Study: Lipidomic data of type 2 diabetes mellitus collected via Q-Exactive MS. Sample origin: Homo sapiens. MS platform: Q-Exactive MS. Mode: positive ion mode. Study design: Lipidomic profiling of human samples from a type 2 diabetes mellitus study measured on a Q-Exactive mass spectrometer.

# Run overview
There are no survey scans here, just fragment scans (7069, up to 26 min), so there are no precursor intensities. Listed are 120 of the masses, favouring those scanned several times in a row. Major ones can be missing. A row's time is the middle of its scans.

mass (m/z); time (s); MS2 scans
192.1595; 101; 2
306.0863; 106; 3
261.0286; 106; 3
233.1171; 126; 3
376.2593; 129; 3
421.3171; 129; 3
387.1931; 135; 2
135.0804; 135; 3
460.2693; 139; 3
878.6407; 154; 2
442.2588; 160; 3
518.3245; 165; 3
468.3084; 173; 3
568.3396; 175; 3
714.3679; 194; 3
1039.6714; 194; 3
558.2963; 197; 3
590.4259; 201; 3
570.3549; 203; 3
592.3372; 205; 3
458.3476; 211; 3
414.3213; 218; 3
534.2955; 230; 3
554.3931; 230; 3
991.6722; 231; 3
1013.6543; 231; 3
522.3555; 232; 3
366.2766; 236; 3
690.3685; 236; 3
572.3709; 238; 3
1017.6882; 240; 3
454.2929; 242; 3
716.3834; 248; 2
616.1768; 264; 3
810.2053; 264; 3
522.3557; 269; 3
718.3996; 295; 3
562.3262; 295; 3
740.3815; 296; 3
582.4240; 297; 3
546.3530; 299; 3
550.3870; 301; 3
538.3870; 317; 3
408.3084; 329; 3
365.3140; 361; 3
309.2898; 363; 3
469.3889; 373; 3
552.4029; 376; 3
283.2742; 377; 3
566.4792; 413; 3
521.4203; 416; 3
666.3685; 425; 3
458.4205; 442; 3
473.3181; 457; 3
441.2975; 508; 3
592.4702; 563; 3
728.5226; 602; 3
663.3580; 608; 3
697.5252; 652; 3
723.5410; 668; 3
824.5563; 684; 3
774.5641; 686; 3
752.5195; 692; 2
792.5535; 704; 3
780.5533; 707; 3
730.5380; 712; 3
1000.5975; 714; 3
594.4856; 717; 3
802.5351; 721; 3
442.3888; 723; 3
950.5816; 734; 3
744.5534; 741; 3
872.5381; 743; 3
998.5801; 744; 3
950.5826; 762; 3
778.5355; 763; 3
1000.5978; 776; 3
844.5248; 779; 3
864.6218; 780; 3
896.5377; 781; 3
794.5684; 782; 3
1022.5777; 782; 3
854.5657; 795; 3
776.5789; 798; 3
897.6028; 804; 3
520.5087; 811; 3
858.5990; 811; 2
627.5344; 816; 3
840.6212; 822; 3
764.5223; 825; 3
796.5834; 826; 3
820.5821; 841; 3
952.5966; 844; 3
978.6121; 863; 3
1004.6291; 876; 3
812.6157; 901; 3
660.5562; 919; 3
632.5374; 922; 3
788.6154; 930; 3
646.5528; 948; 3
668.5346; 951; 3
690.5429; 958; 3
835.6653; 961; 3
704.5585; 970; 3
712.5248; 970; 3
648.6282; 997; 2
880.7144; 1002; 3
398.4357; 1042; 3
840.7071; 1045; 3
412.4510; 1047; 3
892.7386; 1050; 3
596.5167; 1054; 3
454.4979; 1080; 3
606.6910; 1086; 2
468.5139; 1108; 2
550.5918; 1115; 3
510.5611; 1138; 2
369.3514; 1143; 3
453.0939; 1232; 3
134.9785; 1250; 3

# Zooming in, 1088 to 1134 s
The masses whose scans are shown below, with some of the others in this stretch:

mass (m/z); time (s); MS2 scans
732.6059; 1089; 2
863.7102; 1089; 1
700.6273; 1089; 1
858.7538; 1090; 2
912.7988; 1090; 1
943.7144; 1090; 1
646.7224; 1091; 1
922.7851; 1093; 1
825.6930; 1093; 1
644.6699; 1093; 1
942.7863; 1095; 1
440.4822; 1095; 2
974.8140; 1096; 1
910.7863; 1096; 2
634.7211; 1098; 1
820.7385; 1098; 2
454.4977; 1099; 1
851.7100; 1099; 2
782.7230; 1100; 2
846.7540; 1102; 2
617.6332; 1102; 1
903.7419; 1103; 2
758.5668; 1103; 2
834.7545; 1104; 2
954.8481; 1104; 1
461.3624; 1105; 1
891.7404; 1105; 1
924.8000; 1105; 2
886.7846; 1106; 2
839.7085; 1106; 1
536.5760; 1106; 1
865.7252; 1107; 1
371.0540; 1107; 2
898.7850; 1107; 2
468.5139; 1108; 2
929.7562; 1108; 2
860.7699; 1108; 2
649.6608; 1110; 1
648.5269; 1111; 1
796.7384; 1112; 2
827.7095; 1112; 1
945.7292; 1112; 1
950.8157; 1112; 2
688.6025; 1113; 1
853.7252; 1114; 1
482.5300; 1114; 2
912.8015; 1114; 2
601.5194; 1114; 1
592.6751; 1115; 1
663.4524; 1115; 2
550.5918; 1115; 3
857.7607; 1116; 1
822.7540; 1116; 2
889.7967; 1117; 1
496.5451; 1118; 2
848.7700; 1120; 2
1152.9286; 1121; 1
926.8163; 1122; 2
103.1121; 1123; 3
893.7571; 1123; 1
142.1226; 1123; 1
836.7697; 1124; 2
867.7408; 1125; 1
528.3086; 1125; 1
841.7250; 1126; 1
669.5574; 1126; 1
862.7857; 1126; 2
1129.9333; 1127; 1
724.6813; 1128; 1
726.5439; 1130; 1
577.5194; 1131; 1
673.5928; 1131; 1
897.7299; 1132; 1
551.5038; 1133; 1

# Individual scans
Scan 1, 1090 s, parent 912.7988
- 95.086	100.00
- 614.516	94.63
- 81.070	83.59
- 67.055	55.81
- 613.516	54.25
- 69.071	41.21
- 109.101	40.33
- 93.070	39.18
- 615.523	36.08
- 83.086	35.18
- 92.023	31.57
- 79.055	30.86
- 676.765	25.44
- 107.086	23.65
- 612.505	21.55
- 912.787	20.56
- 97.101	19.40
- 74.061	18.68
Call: The ion is C58H106NO6+. Likely class: Glycerolipids.
Peaks:
  m/z 67.055 C5H7+
  m/z 69.071 C5H9+
  m/z 79.055 C6H7+
  m/z 81.070 C6H9+
  m/z 83.086 C6H11+
  m/z 93.070 C7H9+
  m/z 95.086 C7H11+
  m/z 97.101 C7H13+
  m/z 107.086 C8H11+
  m/z 109.101 C8H13+
  m/z 614.516 C39H68NO4+
  m/z 615.523 C39H69NO4+•

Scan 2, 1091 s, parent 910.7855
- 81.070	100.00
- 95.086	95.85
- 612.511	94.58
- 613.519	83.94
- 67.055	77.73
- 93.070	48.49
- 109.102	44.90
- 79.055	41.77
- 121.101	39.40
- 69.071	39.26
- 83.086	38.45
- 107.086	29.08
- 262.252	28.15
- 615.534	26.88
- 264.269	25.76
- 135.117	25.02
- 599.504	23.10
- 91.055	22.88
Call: The ion is C58H104NO6+. Likely class: Glycerolipids.
Peaks:
  m/z 67.055 C5H7+
  m/z 69.071 C5H9+
  m/z 79.055 C6H7+
  m/z 81.070 C6H9+
  m/z 83.086 C6H11+
  m/z 91.055 C7H7+
  m/z 93.070 C7H9+
  m/z 95.086 C7H11+
  m/z 107.086 C8H11+
  m/z 109.102 C8H13+
  m/z 121.101 C9H13+
  m/z 135.117 C10H15+
  m/z 264.269 C18H34N+
  m/z 599.504 C39H67O4+
  m/z 612.511 C40H68O4+•
  m/z 615.534 C40H71O4+

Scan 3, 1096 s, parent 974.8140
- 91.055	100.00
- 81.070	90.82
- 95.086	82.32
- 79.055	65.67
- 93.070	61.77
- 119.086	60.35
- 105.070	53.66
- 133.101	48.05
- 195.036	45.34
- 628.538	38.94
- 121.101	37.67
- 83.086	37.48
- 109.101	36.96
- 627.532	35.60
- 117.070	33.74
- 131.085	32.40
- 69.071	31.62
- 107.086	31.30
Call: The ion is C63H108NO6+. Likely class: Glycerolipids.
Peaks:
  m/z 69.071 C5H9+
  m/z 79.055 C6H7+
  m/z 81.070 C6H9+
  m/z 83.086 C6H11+
  m/z 91.055 C7H7+
  m/z 93.070 C7H9+
  m/z 95.086 C7H11+
  m/z 105.070 C8H9+
  m/z 107.086 C8H11+
  m/z 109.101 C8H13+
  m/z 117.070 C9H9+
  m/z 119.086 C9H11+
  m/z 121.101 C9H13+
  m/z 131.085 C10H11+
  m/z 133.101 C10H13+

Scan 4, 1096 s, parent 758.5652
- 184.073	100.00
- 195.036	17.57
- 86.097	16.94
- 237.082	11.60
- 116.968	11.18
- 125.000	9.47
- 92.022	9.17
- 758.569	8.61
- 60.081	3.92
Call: Likely formula C42H80NO8P ([M+H]+, ion C42H81NO8P+). Likely class: Glycerophospholipids.
Peaks:
  m/z 86.097 C5H12N+
  m/z 125.000 C2H6O4P+
  m/z 184.073 C5H15NO4P+
  m/z 758.569 precursor

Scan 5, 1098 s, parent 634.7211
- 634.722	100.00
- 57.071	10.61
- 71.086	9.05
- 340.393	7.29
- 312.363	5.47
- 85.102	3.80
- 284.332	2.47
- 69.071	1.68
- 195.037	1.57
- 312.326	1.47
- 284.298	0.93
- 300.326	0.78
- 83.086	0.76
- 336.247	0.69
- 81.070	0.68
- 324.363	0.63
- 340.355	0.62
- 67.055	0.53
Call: Likely formula C44H92N ([M]+, ion C44H92N+).
Peaks:
  m/z 57.071 C4H9+
  m/z 69.071 C5H9+
  m/z 71.086 C5H11+
  m/z 83.086 C6H11+
  m/z 85.102 C6H13+
  m/z 284.332 C19H42N+
  m/z 312.363 C21H46N+
  m/z 324.363 C22H46N+
  m/z 634.722 precursor

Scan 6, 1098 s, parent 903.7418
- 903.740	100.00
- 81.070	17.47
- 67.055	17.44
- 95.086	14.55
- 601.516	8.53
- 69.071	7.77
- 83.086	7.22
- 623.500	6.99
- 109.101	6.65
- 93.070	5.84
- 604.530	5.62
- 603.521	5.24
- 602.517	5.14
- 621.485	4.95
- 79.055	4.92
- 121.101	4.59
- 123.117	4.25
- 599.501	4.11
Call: Likely formula C57H100O6 ([M+Na]+, ion C57H100NaO6+). Likely class: Glycerolipids.
Peaks:
  m/z 67.055 C5H7+
  m/z 69.071 C5H9+
  m/z 79.055 C6H7+
  m/z 81.070 C6H9+
  m/z 83.086 C6H11+
  m/z 93.070 C7H9+
  m/z 95.086 C7H11+
  m/z 109.101 C8H13+
  m/z 121.101 C9H13+
  m/z 123.117 C9H15+
  m/z 599.501 C37H68NaO4+
  m/z 621.485 C39H66NaO4+
  m/z 903.740 precursor

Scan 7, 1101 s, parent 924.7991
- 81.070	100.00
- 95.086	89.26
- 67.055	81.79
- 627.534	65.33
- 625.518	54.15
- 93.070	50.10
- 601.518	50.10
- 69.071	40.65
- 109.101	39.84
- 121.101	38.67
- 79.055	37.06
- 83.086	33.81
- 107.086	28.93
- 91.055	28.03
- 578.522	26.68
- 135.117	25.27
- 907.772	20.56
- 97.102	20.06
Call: Level 3: TG 56:6 | C59H102O6 | [M+NH4]+.
Peaks:
  m/z 67.055 C5H7+
  m/z 69.071 C5H9+
  m/z 79.055 C6H7+
  m/z 81.070 C6H9+
  m/z 83.086 C6H11+
  m/z 91.055 C7H7+
  m/z 93.070 C7H9+
  m/z 95.086 C7H11+
  m/z 97.102 C7H13+
  m/z 107.086 C8H11+
  m/z 109.101 C8H13+
  m/z 121.101 C9H13+
  m/z 135.117 C10H15+

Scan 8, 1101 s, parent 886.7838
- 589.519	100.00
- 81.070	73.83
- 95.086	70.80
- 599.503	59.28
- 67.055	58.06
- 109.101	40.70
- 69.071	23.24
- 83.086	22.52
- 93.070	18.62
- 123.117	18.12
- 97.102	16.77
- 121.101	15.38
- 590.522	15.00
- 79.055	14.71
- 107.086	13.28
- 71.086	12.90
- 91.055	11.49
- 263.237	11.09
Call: [M+NH4]+ of TG 53:4, C56H100O6 (rule-based lipid annotation).
Peaks:
  m/z 67.055 C5H7+
  m/z 69.071 C5H9+
  m/z 71.086 C5H11+
  m/z 79.055 C6H7+
  m/z 81.070 C6H9+
  m/z 83.086 C6H11+
  m/z 91.055 C7H7+
  m/z 93.070 C7H9+
  m/z 95.086 C7H11+
  m/z 97.102 C7H13+
  m/z 107.086 C8H11+
  m/z 109.101 C8H13+
  m/z 121.101 C9H13+
  m/z 123.117 C9H15+
  m/z 599.503 C39H67O4+

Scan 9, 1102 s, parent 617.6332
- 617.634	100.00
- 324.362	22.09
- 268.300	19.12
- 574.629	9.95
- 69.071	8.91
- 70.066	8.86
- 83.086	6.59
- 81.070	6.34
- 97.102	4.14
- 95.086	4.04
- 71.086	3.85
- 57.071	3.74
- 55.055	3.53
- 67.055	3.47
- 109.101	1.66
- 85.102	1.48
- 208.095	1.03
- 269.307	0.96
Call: Losses from the precursor: HNCO to 574.629. Small ions: 109.101 C8H13+, 97.102 C7H13+, 95.086 C7H11+, 85.102 C6H13+, 83.086 C6H11+, 81.070 C6H9+, 71.086 C5H11+, 70.066 C4H8N+, 69.071 C5H9+, 67.055 C5H7+, 57.071 C4H9+, 55.055 C4H7+. No confident formula. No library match.

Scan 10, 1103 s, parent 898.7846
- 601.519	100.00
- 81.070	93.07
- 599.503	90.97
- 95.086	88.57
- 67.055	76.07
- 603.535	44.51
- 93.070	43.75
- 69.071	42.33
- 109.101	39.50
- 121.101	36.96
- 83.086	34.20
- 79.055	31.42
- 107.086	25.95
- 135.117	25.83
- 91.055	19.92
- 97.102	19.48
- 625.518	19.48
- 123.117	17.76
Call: Elutes with scan 6, and together they fit one molecule, C57H100O6, as [M+Na]+ there and [M+NH4]+ here. Lipid: TG 54:5 (C57H100O6, [M+NH4]+).
Peaks:
  m/z 67.055 C5H7+
  m/z 69.071 C5H9+
  m/z 79.055 C6H7+
  m/z 81.070 C6H9+
  m/z 83.086 C6H11+
  m/z 91.055 C7H7+
  m/z 93.070 C7H9+
  m/z 95.086 C7H11+
  m/z 97.102 C7H13+
  m/z 107.086 C8H11+
  m/z 109.101 C8H13+
  m/z 121.101 C9H13+
  m/z 123.117 C9H15+
  m/z 135.117 C10H15+
  m/z 599.503 C39H67O4+
  m/z 603.535 C39H71O4+

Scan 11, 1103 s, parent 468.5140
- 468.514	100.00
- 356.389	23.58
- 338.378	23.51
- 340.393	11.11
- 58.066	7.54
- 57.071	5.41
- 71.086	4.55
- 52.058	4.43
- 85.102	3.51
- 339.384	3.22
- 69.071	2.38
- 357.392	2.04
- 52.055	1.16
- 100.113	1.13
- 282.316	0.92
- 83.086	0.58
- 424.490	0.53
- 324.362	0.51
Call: Likely formula C31H66NO ([M]+, ion C31H66NO+).
Peaks:
  m/z 57.071 C4H9+
  m/z 58.066 C3H8N+
  m/z 69.071 C5H9+
  m/z 71.086 C5H11+
  m/z 85.102 C6H13+
  m/z 100.113 C6H14N+
  m/z 356.389 C23H50NO+
  m/z 468.514 precursor

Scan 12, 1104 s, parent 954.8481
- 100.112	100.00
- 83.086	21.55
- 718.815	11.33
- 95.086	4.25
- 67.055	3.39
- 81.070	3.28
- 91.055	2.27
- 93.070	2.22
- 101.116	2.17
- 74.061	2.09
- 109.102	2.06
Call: The ion is C61H112NO6+.
Peaks:
  m/z 83.086 C6H11+
  m/z 95.086 C7H11+

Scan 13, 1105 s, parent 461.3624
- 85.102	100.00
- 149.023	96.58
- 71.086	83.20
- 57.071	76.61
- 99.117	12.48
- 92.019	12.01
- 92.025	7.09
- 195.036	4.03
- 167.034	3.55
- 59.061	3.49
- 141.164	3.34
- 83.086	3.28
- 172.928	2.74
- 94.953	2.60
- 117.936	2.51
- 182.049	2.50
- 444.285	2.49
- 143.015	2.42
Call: [M+H]+ of C29H48O4; a weak lead is CC(C)CCCCCCCCOC(=O)c1ccccc1C(=O)OCCCCCCCC(C)C or something close to it. Likely class: Benzene and substituted derivatives.
Candidates for C29H48O4 [M+H]+, with the chance of each:
  CC(C)CCCCCCCCOC(=O)c1ccccc1C(=O)OCCCCCCCC(C)C 0.16
  1-O-decyl 2-O-undecyl benzene-1,2-dicarboxylate, CCCCCCCCCCCOC(=O)c1ccccc1C(=O)OCCCCCCCCCC 0.08
  CC(C)CCCCCCCCCCOC(=O)c1ccccc1C(=O)OCCCCCC(C)C 0.05
  1-O-decyl 2-O-(9-methyldecyl) benzene-1,2-dicarboxylate, CCCCCCCCCCOC(=O)c1ccccc1C(=O)OCCCCCCCCC(C)C 0.04
  2-O-(8-methylnonyl) 1-O-undecyl benzene-1,2-dicarboxylate, CCCCCCCCCCCOC(=O)c1ccccc1C(=O)OCCCCCCCC(C)C 0.03
  none of these 0.64
Peaks:
  m/z 57.071 C4H9+
  m/z 71.086 C5H11+
  m/z 85.102 C6H13+
  m/z 99.117 C7H15+
  m/z 149.023 C8H5O3+

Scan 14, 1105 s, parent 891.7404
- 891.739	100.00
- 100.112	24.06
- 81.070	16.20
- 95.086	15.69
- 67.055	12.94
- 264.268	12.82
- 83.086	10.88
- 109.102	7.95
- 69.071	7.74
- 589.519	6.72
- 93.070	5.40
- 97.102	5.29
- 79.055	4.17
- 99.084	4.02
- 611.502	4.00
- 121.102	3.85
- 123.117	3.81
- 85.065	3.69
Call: Comes out with scan 8, and the two masses fit one molecule, C56H100O6, as [M+NH4]+ there and [M+Na]+ here. That would make the ion C56H100NaO6+.
Peaks:
  m/z 67.055 C5H7+
  m/z 69.071 C5H9+
  m/z 79.055 C6H7+
  m/z 81.070 C6H9+
  m/z 83.086 C6H11+
  m/z 85.065 C5H9O+
  m/z 93.070 C7H9+
  m/z 95.086 C7H11+
  m/z 97.102 C7H13+
  m/z 109.102 C8H13+
  m/z 121.102 C9H13+
  m/z 123.117 C9H15+
  m/z 589.519 C36H70NaO4+
  m/z 611.502 C38H68NaO4+
  m/z 891.739 precursor

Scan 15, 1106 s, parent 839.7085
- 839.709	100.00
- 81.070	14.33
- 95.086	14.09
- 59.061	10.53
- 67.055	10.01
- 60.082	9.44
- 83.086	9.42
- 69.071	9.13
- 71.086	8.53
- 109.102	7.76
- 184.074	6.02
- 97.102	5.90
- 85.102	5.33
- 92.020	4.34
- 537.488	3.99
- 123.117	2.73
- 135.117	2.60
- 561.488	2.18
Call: Small ions: 135.117 C10H15+, 109.102 C8H13+, 97.102 C7H13+, 95.086 C7H11+, 85.102 C6H13+, 83.086 C6H11+, 81.070 C6H9+, 71.086 C5H11+, 69.071 C5H9+, 67.055 C5H7+, 60.082 C3H10N+. No confident formula. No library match.

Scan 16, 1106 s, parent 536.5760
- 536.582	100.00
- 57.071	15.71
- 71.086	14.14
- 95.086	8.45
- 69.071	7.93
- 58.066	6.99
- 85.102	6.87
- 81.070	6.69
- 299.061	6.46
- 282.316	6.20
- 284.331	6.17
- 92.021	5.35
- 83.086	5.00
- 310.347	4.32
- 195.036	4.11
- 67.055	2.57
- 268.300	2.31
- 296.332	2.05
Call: Small ions: 95.086 C7H11+, 85.102 C6H13+, 83.086 C6H11+, 81.070 C6H9+, 71.086 C5H11+, 69.071 C5H9+, 67.055 C5H7+, 58.066 C3H8N+. No confident formula. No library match.

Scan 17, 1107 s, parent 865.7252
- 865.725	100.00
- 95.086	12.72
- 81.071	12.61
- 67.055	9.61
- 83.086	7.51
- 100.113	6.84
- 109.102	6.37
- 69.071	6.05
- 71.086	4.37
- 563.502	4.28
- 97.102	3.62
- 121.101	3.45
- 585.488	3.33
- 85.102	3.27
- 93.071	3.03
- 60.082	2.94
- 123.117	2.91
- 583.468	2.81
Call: Likely formula C54H98O6 ([M+Na]+, ion C54H98NaO6+).
Peaks:
  m/z 67.055 C5H7+
  m/z 69.071 C5H9+
  m/z 71.086 C5H11+
  m/z 81.071 C6H9+
  m/z 83.086 C6H11+
  m/z 85.102 C6H13+
  m/z 93.071 C7H9+
  m/z 95.086 C7H11+
  m/z 97.102 C7H13+
  m/z 109.102 C8H13+
  m/z 121.101 C9H13+
  m/z 123.117 C9H15+
  m/z 563.502 C34H68NaO4+
  m/z 865.725 precursor

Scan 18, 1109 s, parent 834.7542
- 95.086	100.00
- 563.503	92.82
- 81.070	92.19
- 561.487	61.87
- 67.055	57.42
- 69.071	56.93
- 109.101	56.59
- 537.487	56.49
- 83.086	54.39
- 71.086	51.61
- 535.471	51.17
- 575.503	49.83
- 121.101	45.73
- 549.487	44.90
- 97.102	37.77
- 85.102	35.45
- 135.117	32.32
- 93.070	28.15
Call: [M+NH4]+ of TG 49:2, C52H96O6 (rule-based lipid annotation).
Peaks:
  m/z 67.055 C5H7+
  m/z 69.071 C5H9+
  m/z 71.086 C5H11+
  m/z 81.070 C6H9+
  m/z 83.086 C6H11+
  m/z 85.102 C6H13+
  m/z 93.070 C7H9+
  m/z 95.086 C7H11+
  m/z 97.102 C7H13+
  m/z 109.101 C8H13+
  m/z 121.101 C9H13+
  m/z 135.117 C10H15+
  m/z 575.503 C37H67O4+

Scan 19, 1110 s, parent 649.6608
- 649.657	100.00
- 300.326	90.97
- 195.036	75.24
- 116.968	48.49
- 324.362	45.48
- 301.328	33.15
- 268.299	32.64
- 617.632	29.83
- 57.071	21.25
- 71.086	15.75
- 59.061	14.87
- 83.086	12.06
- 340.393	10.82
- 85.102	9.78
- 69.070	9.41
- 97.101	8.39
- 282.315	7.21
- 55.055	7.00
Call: Small ions: 97.101 C7H13+, 85.102 C6H13+, 83.086 C6H11+, 71.086 C5H11+, 69.070 C5H9+. No confident formula. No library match.

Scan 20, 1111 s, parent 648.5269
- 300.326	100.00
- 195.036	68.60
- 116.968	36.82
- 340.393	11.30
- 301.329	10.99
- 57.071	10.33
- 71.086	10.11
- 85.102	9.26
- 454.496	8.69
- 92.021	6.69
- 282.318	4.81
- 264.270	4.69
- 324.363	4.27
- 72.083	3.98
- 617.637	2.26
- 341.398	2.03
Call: Small ions: 85.102 C6H13+, 71.086 C5H11+. No confident formula. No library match.

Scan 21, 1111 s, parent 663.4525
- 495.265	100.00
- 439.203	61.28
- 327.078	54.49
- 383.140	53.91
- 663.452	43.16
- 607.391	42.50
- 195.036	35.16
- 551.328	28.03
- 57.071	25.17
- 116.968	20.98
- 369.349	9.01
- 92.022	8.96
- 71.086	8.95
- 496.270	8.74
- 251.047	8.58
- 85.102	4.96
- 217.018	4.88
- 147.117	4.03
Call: The ion is C42H64O4P+. Likely class: Organic phosphoric acids and derivatives.
Peaks:
  m/z 57.071 C4H9+
  m/z 71.086 C5H11+
  m/z 85.102 C6H13+
  m/z 147.117 C11H15+
  m/z 251.047 C12H12O4P+
  m/z 327.078 C18H16O4P+
  m/z 439.203 C26H32O4P+
  m/z 607.391 C38H56O4P+
  m/z 663.452 precursor

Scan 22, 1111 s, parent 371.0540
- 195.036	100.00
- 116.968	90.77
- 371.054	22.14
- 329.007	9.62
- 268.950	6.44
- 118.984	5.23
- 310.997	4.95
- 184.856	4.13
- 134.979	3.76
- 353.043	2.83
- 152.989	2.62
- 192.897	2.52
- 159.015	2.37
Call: Likely metal adduct ion.

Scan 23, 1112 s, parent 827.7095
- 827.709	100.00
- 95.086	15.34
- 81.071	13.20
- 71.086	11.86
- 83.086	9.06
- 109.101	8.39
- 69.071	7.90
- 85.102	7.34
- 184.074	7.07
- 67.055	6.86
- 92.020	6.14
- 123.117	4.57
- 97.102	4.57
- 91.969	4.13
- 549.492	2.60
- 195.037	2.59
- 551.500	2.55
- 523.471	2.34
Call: Small ions: 123.117 C9H15+, 109.101 C8H13+, 97.102 C7H13+, 95.086 C7H11+, 85.102 C6H13+, 83.086 C6H11+, 81.071 C6H9+, 71.086 C5H11+, 67.055 C5H7+. No confident formula. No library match.

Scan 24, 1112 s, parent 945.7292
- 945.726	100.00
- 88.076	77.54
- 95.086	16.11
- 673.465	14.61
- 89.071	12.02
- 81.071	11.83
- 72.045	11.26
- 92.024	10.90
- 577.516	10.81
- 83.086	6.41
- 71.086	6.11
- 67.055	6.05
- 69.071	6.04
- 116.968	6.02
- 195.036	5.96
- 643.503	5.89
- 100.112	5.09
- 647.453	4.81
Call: Small ions: 100.112 C6H14N+, 95.086 C7H11+, 89.071 C3H9N2O+, 88.076 C4H10NO+, 83.086 C6H11+, 81.071 C6H9+, 72.045 C3H6NO+, 71.086 C5H11+, 69.071 C5H9+, 67.055 C5H7+. No confident formula. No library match.

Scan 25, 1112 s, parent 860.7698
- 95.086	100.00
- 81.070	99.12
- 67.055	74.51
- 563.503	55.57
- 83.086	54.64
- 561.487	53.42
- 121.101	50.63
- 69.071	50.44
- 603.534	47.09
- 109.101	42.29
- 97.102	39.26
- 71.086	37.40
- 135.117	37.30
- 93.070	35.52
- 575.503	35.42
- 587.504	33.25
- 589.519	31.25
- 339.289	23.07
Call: Comes out with scan 17, and the two masses fit one molecule, C54H98O6, as [M+Na]+ there and [M+NH4]+ here. [M+NH4]+ of TG 51:3, C54H98O6 (rule-based lipid annotation).
Peaks:
  m/z 67.055 C5H7+
  m/z 69.071 C5H9+
  m/z 71.086 C5H11+
  m/z 81.070 C6H9+
  m/z 83.086 C6H11+
  m/z 93.070 C7H9+
  m/z 95.086 C7H11+
  m/z 97.102 C7H13+
  m/z 109.101 C8H13+
  m/z 121.101 C9H13+
  m/z 135.117 C10H15+
  m/z 563.503 C36H67O4+
  m/z 587.504 C38H67O4+
  m/z 589.519 C38H69O4+

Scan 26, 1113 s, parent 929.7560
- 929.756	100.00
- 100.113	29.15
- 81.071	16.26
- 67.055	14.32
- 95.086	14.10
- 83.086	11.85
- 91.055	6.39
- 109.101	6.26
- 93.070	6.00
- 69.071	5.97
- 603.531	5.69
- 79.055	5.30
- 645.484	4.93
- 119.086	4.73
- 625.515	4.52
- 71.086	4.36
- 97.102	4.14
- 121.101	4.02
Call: Elutes with scan 7, and the two masses fit one molecule, C59H102O6, as [M+NH4]+ there and [M+Na]+ here. The ion is then C59H102NaO6+.
Peaks:
  m/z 67.055 C5H7+
  m/z 69.071 C5H9+
  m/z 71.086 C5H11+
  m/z 79.055 C6H7+
  m/z 81.071 C6H9+
  m/z 83.086 C6H11+
  m/z 91.055 C7H7+
  m/z 93.070 C7H9+
  m/z 95.086 C7H11+
  m/z 97.102 C7H13+
  m/z 109.101 C8H13+
  m/z 119.086 C9H11+
  m/z 121.101 C9H13+
  m/z 929.756 precursor

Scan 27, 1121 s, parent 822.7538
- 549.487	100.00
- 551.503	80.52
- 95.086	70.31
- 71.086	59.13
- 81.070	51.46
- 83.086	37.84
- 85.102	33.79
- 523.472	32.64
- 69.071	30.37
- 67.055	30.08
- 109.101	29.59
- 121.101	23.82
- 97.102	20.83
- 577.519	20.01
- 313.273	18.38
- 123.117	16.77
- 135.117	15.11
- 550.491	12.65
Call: [M+NH4]+ of TG 48:1, C51H96O6 (rule-based lipid annotation).
Peaks:
  m/z 67.055 C5H7+
  m/z 69.071 C5H9+
  m/z 71.086 C5H11+
  m/z 81.070 C6H9+
  m/z 83.086 C6H11+
  m/z 85.102 C6H13+
  m/z 95.086 C7H11+
  m/z 97.102 C7H13+
  m/z 109.101 C8H13+
  m/z 121.101 C9H13+
  m/z 123.117 C9H15+
  m/z 135.117 C10H15+
  m/z 523.472 C33H63O4+

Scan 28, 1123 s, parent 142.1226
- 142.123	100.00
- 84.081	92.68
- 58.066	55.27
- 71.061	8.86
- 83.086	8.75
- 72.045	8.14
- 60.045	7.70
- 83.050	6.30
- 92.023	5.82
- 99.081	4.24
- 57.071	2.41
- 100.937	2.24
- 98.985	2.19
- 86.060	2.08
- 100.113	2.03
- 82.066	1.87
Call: Likely formula C8H15NO ([M+H]+, ion C8H16NO+).
Peaks:
  m/z 58.066 C3H8N+
  m/z 60.045 C2H6NO+
  m/z 72.045 C3H6NO+
  m/z 83.050 C5H7O+
  m/z 83.086 C6H11+
  m/z 84.081 C5H10N+
  m/z 99.081 C6H11O+
  m/z 142.123 precursor

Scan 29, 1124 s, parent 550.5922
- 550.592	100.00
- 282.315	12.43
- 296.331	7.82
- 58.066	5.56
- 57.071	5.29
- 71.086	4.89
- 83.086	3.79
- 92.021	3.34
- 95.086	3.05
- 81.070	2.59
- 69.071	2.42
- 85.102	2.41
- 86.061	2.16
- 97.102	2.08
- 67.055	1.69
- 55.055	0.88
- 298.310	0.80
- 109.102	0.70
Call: The ion is C37H76NO+.
Peaks:
  m/z 55.055 C4H7+
  m/z 57.071 C4H9+
  m/z 58.066 C3H8N+
  m/z 67.055 C5H7+
  m/z 69.071 C5H9+
  m/z 71.086 C5H11+
  m/z 81.070 C6H9+
  m/z 83.086 C6H11+
  m/z 85.102 C6H13+
  m/z 86.061 C4H8NO+
  m/z 95.086 C7H11+
  m/z 97.102 C7H13+
  m/z 109.102 C8H13+
  m/z 550.592 precursor

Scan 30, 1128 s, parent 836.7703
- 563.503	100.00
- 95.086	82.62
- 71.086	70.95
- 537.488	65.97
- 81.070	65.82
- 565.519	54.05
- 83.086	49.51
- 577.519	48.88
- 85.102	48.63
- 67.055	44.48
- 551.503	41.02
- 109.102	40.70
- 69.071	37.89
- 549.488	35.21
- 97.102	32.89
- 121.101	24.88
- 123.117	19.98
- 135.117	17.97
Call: Level 3: TG 49:1 | C52H98O6 | [M+NH4]+.
Peaks:
  m/z 67.055 C5H7+
  m/z 69.071 C5H9+
  m/z 71.086 C5H11+
  m/z 81.070 C6H9+
  m/z 83.086 C6H11+
  m/z 85.102 C6H13+
  m/z 95.086 C7H11+
  m/z 97.102 C7H13+
  m/z 109.102 C8H13+
  m/z 121.101 C9H13+
  m/z 123.117 C9H15+
  m/z 135.117 C10H15+
  m/z 537.488 C34H65O4+
  m/z 549.488 C35H65O4+
  m/z 563.503 C36H67O4+
  m/z 565.519 C36H69O4+
  m/z 577.519 C37H69O4+

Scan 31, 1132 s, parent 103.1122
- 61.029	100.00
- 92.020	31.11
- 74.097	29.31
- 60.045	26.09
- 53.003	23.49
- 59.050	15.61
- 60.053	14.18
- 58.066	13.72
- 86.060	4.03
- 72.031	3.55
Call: Small ions: 59.050 C3H7O+. No confident formula. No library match.

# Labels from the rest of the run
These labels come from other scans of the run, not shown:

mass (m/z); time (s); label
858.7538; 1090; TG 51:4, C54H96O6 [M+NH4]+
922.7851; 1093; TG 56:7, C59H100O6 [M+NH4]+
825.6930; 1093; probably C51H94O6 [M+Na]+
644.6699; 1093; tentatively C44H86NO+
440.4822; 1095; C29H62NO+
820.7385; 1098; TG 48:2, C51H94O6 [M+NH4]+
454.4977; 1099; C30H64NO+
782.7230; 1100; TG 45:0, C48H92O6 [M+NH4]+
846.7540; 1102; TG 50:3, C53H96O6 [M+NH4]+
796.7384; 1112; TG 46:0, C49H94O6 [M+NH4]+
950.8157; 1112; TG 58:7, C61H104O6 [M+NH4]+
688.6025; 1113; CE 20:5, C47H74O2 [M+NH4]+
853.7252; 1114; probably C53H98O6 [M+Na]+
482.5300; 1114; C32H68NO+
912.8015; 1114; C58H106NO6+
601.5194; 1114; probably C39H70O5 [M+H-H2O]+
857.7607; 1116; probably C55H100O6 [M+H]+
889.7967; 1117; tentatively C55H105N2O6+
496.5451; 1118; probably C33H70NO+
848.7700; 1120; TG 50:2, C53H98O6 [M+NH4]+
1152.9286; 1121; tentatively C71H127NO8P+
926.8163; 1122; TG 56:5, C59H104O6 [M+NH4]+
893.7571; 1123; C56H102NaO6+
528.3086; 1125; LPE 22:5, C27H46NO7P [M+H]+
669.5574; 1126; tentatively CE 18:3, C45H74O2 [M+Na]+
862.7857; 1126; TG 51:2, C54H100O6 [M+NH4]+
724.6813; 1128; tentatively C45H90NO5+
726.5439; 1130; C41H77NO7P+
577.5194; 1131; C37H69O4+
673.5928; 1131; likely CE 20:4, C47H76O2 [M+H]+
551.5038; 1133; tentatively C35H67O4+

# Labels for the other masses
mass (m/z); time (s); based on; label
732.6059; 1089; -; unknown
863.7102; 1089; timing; probably [M+Na]+ of the molecule that gives 858.7538 (TG 51:4)
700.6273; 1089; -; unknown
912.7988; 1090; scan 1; C58H106NO6+
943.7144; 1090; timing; probably [M+K]+ of the molecule that gives 922.7851 (TG 56:7)
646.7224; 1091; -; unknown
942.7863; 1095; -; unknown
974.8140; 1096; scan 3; C63H108NO6+
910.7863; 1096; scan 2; C58H104NO6+
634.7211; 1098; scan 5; probably C44H92N [M]+
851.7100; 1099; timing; probably [M+Na]+ of the molecule that gives 846.7540 (TG 50:3)
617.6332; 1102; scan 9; unknown
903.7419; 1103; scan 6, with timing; probably [M+Na]+ of the molecule that gives 898.7850 (TG 54:5)
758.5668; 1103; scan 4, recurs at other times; probably C42H80NO8P [M+H]+ (perhaps background, or a peak's tail)
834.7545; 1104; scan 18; TG 49:2, C52H96O6 [M+NH4]+
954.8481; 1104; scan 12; C61H112NO6+
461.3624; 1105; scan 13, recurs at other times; tentatively CC(C)CCCCCCCCOC(=O)c1ccccc1C(=O)OCCCCCCCC(C)C or an isomer, C29H48O4 [M+H]+, usually a lab contaminant (perhaps background, or a peak's tail)
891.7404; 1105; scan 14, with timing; probably [M+Na]+ of the molecule that gives 886.7846 (TG 53:4)
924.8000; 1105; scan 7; TG 56:6, C59H102O6 [M+NH4]+
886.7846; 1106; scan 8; TG 53:4, C56H100O6 [M+NH4]+
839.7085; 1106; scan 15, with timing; probably [M+Na]+ of the molecule that gives 834.7545 (TG 49:2)
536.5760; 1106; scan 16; unknown
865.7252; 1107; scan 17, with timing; probably [M+Na]+ of the molecule that gives 860.7699 (TG 51:3)
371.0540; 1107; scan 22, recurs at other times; probably a metal adduct ion (perhaps background, or a peak's tail)
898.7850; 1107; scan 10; TG 54:5, C57H100O6 [M+NH4]+
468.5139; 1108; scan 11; probably C31H66NO [M]+
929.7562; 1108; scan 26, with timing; probably [M+Na]+ of the molecule that gives 924.8000 (TG 56:6)
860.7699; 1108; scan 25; TG 51:3, C54H98O6 [M+NH4]+
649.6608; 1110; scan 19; unknown
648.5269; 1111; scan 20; unknown
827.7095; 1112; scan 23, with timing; probably [M+Na]+ of the molecule that gives 822.7540 (TG 48:1)
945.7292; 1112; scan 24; unknown
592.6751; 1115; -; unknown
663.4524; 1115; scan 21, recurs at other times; C42H64O4P+ (perhaps background, or a peak's tail)
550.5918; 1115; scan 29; C37H76NO+
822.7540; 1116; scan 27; TG 48:1, C51H96O6 [M+NH4]+
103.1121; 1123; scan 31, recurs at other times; unknown (perhaps background, or a peak's tail)
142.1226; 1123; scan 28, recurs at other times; probably C8H15NO [M+H]+ (perhaps background, or a peak's tail)
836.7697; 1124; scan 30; TG 49:1, C52H98O6 [M+NH4]+
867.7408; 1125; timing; probably [M+Na]+ of the molecule that gives 862.7857 (TG 51:2)
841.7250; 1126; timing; probably [M+Na]+ of the molecule that gives 836.7697 (TG 49:1)
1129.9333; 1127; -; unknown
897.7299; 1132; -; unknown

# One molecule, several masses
- At 1090 s, 2 masses probably come from one molecule, TG 51:4 (C54H96O6): 858.7538 [M+NH4]+ and 863.7102 [M+Na]+.
- At 1093 s, 2 masses probably come from one molecule, TG 56:7 (C59H100O6): 922.7851 [M+NH4]+ and 943.7144 [M+K]+.
- At 1102 s, 2 masses probably come from one molecule, TG 50:3 (C53H96O6): 846.7540 [M+NH4]+ and 851.7100 [M+Na]+.
- At 1104 s, 2 masses probably come from one molecule, TG 49:2 (C52H96O6): 834.7545 [M+NH4]+ and 839.7085 [M+Na]+.
- At 1105 s, 2 masses probably come from one molecule, TG 56:6 (C59H102O6): 924.8000 [M+NH4]+ and 929.7562 [M+Na]+.
- At 1106 s, 2 masses probably come from one molecule, TG 53:4 (C56H100O6): 886.7846 [M+NH4]+ and 891.7404 [M+Na]+.
- At 1107 s, 2 masses probably come from one molecule, TG 54:5 (C57H100O6): 898.7850 [M+NH4]+ and 903.7419 [M+Na]+.
- At 1108 s, 2 masses probably come from one molecule, TG 51:3 (C54H98O6): 860.7699 [M+NH4]+ and 865.7252 [M+Na]+.
- At 1116 s, 2 masses probably come from one molecule, TG 48:1 (C51H96O6): 822.7540 [M+NH4]+ and 827.7095 [M+Na]+.
- At 1124 s, 2 masses probably come from one molecule, TG 49:1 (C52H98O6): 836.7697 [M+NH4]+ and 841.7250 [M+Na]+.
- At 1126 s, 2 masses probably come from one molecule, TG 51:2 (C54H100O6): 862.7857 [M+NH4]+ and 867.7408 [M+Na]+.